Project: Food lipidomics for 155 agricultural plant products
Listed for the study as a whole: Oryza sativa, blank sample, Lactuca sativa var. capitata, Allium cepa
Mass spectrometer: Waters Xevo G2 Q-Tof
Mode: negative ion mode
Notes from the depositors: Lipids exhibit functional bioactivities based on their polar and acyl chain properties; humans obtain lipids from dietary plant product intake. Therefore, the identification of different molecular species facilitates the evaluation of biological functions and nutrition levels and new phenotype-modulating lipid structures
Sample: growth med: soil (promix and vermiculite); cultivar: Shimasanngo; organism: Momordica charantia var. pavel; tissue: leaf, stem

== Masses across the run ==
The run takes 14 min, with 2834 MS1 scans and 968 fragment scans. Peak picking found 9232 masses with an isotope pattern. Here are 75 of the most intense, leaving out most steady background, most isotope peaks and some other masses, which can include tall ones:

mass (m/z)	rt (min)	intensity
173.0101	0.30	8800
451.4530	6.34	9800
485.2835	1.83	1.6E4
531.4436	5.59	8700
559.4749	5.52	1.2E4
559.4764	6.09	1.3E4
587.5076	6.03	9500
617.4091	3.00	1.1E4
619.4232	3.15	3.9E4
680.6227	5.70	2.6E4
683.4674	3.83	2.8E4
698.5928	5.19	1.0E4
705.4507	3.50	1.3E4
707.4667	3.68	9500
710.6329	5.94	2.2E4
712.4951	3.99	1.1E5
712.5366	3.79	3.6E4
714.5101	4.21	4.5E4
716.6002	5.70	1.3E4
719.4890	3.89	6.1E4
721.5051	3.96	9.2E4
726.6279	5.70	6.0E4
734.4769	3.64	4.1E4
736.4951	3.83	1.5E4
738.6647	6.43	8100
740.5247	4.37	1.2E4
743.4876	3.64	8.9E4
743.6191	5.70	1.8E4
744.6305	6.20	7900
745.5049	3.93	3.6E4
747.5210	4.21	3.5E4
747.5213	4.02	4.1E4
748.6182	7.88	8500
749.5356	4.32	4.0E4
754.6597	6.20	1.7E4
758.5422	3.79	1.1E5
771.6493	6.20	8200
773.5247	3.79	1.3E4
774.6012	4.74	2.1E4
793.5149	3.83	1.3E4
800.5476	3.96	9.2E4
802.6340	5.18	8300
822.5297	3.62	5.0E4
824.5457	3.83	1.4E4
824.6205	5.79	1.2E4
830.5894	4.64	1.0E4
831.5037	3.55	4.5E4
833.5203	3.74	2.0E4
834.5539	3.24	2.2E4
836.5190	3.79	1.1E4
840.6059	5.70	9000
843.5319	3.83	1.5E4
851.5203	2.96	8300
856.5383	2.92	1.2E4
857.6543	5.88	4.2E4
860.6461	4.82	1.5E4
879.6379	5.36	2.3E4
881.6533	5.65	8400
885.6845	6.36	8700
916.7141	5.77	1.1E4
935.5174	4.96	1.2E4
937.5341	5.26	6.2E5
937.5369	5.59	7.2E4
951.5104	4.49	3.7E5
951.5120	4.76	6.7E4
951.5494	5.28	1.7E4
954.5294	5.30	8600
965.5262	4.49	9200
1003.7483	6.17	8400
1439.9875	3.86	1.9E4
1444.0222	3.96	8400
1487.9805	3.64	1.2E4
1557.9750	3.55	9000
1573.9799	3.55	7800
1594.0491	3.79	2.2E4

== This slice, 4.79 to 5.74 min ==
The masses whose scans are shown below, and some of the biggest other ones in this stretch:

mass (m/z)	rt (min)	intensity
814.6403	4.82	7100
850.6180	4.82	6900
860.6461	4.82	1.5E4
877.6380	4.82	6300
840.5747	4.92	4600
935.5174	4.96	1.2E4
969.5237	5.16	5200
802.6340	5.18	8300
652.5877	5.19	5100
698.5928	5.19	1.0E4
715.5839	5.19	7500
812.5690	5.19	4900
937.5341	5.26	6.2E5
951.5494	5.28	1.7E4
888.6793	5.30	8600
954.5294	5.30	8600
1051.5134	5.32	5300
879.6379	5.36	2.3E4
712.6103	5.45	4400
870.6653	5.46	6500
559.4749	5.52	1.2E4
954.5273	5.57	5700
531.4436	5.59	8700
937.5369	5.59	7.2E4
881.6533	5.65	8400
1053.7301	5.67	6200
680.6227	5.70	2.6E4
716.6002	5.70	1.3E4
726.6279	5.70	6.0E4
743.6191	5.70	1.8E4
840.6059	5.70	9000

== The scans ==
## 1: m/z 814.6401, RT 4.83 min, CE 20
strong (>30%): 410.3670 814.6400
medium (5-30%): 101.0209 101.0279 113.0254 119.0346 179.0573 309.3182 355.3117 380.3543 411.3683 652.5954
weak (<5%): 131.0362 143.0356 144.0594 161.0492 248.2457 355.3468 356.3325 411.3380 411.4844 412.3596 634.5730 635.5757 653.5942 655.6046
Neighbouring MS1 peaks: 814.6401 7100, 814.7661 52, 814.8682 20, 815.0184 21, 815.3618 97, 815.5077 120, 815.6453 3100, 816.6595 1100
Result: A weak lead: HexCer 40:1;O4, C46H89NO10, [M-H]-.
Peaks: 113.0254 C5H5O3-; 119.0346 C4H7O4-; 131.0362 C5H7O4-; 143.0356 C6H7O4-; 179.0573 C6H11O6-; 309.3182 C21H41O-; 356.3325 C25H42N-; 380.3543 C24H46NO2-; 410.3670 C25H48NO3-; 412.3596 C28H46NO-; 814.6400 C46H88NO10- (precursor)

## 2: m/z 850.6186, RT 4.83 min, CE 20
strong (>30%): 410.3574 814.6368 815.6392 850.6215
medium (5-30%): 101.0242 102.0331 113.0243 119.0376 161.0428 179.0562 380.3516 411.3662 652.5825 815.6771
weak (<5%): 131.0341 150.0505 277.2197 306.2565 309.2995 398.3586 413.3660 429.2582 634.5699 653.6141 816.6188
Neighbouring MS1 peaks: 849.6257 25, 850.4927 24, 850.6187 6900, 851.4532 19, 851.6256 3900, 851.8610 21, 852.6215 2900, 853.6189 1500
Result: Elutes with scan 1, and the two masses fit one molecule, C46H89NO10, as [M-H]- there and [M+Cl]- here. The ion is then C46H89ClNO10-.
Peaks: 101.0242 C4H5O3-; 113.0243 C5H5O3-; 131.0341 C5H7O4-; 179.0562 C6H11O6-; 277.2197 C18H29O2-; 380.3516 C24H46NO2-; 410.3574 C26H49ClN-; 411.3662 C29H47O-; 413.3660 C25H49O4-; 634.5699 C41H77ClNO-; 814.6368 C46H88NO10-; 850.6215 C46H89ClNO10- (precursor)

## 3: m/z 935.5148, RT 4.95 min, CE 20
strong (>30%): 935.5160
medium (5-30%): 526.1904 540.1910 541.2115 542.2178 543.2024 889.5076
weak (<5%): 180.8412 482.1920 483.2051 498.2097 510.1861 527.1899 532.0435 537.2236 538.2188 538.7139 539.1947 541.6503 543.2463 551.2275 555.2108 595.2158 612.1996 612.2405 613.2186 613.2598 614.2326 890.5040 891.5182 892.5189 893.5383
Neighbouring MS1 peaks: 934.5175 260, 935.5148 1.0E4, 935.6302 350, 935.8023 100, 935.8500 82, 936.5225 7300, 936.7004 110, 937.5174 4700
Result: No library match. Formula: undetermined. Neutral losses: CO2 to 891.5182, CH2O2 to 889.5076.

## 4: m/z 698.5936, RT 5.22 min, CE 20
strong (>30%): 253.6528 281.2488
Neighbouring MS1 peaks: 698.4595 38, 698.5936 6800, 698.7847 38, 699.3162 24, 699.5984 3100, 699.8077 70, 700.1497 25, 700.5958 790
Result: Tentative composition C41H80NO7-. A better scan would help confirm this. Some main peaks are unassigned, so the spectrum may be mixed.

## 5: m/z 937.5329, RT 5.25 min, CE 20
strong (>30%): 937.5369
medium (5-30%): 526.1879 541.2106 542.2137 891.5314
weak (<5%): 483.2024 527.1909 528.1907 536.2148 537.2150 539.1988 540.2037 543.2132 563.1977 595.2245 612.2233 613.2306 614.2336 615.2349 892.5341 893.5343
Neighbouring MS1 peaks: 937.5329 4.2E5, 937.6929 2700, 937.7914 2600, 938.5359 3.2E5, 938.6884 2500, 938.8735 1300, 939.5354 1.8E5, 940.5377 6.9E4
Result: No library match. Formula: undetermined. Neutral losses: CO2 to 893.5343, CH2O2 to 891.5314.

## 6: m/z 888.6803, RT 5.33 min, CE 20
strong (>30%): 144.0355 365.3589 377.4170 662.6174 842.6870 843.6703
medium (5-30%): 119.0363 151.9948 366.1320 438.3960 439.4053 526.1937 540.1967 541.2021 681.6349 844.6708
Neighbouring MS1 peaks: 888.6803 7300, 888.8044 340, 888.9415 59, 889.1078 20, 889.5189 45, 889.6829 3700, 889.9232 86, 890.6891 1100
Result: Tentative composition C49H94NO12-.

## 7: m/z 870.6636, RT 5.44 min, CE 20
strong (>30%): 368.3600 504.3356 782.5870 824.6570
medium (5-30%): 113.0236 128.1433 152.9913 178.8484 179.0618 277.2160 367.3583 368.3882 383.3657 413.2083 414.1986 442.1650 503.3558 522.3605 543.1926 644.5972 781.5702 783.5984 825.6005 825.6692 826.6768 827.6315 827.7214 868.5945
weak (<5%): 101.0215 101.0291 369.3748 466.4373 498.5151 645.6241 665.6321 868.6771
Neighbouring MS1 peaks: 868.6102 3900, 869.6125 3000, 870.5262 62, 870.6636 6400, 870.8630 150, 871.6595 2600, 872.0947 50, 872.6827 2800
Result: The ion is C49H92NO11-. A better scan would help confirm this.
Peaks: 113.0236 C5H5O3-; 128.1433 C8H18N-; 277.2160 C18H29O2-; 367.3583 C24H47O2-; 368.3882 C24H50NO-; 369.3748 C24H49O2-; 383.3657 C28H47-; 413.2083 C28H29O3-; 414.1986 C16H32NO11-; 503.3558 C27H51O8-; 522.3605 C26H52NO9-; 644.5972 C42H78NO3-; 645.6241 C43H81O3-; 782.5870 C48H80NO7-; 783.5984 C45H83O10-; 824.6570 C48H90NO9-; 826.6768 C48H92NO9-; 827.6315 C47H87O11-

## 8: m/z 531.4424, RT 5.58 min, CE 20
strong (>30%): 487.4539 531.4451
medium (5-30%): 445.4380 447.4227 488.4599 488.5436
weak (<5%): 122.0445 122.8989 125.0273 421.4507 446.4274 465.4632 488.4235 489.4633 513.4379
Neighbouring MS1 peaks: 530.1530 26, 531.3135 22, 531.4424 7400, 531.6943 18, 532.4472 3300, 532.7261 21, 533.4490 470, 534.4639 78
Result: C34H59O4-; most likely C34H60O4 as [M-H]-. No structure assigned. Class: Organooxygen compounds.
Peaks: 445.4380 C31H57O-; 447.4227 C30H55O2-; 487.4539 C33H59O2-; 531.4451 C34H59O4- (precursor)
Structure candidates for C34H60O4 [M-H]-, most likely first: CCCCCCCCCCCCCCCCCCCCCCCCCCCC(=O)c1c(O)cc(O)cc1O (in silico) 0.11; none of these 0.89

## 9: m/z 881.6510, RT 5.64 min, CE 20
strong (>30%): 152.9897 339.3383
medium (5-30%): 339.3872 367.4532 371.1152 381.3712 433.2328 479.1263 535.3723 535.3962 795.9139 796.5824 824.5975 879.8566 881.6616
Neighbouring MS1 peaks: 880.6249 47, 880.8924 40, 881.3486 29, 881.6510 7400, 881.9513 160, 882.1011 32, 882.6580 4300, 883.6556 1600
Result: Tentative composition C54H89O9-. A better scan would help confirm this. Some main peaks are unassigned, so the spectrum may be mixed.

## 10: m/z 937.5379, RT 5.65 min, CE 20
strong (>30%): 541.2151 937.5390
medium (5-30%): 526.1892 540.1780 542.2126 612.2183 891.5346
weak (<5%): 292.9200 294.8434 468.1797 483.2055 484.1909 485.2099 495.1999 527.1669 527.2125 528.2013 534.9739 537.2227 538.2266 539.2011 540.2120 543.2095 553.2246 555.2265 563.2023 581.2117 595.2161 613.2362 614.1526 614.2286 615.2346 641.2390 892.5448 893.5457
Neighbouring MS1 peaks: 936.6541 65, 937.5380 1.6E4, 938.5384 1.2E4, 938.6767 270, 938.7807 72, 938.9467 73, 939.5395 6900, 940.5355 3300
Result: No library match. Formula: undetermined. Neutral losses: CO2 to 893.5457, CH2O2 to 891.5346.

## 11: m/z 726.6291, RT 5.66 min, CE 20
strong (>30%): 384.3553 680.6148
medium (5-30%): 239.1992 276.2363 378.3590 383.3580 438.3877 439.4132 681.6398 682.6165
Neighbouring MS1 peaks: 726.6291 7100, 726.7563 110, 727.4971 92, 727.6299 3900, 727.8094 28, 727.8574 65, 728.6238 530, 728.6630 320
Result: The ion is C43H84NO7-. Some main peaks are unassigned, so the spectrum may be mixed.

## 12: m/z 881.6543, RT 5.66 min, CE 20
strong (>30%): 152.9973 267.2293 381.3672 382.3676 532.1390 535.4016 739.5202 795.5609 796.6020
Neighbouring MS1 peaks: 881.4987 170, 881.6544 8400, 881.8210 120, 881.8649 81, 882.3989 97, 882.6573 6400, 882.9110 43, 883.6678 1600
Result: Tentative composition C54H89O9-. A better scan would help confirm this.

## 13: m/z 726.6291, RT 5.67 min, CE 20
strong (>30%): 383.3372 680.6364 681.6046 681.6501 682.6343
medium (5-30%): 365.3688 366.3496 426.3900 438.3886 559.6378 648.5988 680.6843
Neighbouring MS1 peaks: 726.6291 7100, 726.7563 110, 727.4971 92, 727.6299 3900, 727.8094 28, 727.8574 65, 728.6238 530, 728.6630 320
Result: Tentative composition C43H84NO7-.

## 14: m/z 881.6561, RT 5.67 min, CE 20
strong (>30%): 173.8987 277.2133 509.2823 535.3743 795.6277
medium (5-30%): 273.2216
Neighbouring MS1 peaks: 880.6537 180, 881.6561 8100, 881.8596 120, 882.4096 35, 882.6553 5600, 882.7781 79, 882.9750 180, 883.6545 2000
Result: Tentative composition C54H89O9-.

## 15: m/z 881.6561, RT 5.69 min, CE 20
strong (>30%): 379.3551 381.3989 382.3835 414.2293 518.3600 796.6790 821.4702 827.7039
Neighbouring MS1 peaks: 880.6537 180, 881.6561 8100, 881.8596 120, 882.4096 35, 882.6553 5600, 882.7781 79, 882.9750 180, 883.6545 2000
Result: [M+HCOO]- of C53H88O7; probably CCC=CCC=CCC=CCCCCCCCC(=O)OCC1OC(OC2CCC3(C)C(=CCC4C3CCC3(C)C(C(C)CCC(CC)C(C)C)CCC43)C2)C(O)C(O)C1O or a near isomer. A better scan would help confirm this.
Peaks: 379.3551 C25H47O2-
Structure candidates for C53H88O7 [M+HCOO]-, most likely first: CCC=CCC=CCC=CCCCCCCCC(=O)OCC1OC(OC2CCC3(C)C(=CCC4C3CCC3(C)C(C(C)CCC(CC)C(C)C)CCC43)C2)C(O)C(O)C1O 0.28; none of these 0.72

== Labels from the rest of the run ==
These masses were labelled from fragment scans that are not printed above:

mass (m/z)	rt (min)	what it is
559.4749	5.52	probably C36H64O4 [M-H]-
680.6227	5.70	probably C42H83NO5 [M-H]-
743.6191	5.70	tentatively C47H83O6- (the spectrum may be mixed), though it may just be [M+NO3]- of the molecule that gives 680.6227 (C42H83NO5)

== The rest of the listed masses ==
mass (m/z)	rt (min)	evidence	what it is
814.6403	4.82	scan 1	tentatively HexCer 40:1;O4, C46H89NO10 [M-H]-
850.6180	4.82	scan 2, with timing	probably [M+Cl]- of the molecule that gives 814.6403 (tentatively HexCer 40:1;O4)
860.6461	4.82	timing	probably [M+HCOO]- of the molecule that gives 814.6403 (tentatively HexCer 40:1;O4)
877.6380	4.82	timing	probably [M+NO3]- of the molecule that gives 814.6403 (tentatively HexCer 40:1;O4)
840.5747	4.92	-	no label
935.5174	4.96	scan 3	no label
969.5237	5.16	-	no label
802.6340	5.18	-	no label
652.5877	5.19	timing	probably [M-H]- of the molecule that gives 698.5928 (tentatively C40H79NO5)
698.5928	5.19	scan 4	tentatively C41H80NO7- (the spectrum may be mixed), which with 652.5877 and 715.5839 fits [M+HCOO]- of C40H79NO5
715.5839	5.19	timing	probably [M+NO3]- of the molecule that gives 698.5928 (tentatively C40H79NO5)
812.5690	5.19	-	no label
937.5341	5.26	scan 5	no label
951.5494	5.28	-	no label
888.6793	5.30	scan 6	tentatively C49H94NO12-
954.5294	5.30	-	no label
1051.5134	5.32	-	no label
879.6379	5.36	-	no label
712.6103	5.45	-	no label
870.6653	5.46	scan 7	probably C49H92NO11-
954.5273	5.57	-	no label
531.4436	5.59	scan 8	probably C34H60O4 [M-H]-
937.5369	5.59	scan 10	no label
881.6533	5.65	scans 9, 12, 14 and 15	likely CCC=CCC=CCC=CCCCCCCCC(=O)OCC1OC(OC2CCC3(C)C(=CCC4C3CCC3(C)C(C(C)CCC(CC)C(C)C)CCC43)C2)C(O)C(O)C1O or an isomer, C53H88O7 [M+HCOO]-
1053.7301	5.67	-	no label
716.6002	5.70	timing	probably [M+Cl]- of the molecule that gives 680.6227 (C42H83NO5)
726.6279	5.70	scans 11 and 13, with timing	probably [M+HCOO]- of the molecule that gives 680.6227 (C42H83NO5)
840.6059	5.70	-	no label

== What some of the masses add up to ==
- At 4.82 min, 4 masses probably come from one molecule, tentatively HexCer 40:1;O4 (C46H89NO10): 814.6403 [M-H]-, 860.6461 [M+HCOO]-, 850.6180 [M+Cl]- and 877.6380 [M+NO3]-.
- At 5.19 min, 3 masses probably come from one molecule, C40H79NO5: 698.5928 [M+HCOO]-, 652.5877 [M-H]- and 715.5839 [M+NO3]-.
- At 5.70 min, 3 masses probably come from one molecule, C42H83NO5: 680.6227 [M-H]-, 726.6279 [M+HCOO]- and 716.6002 [M+Cl]-.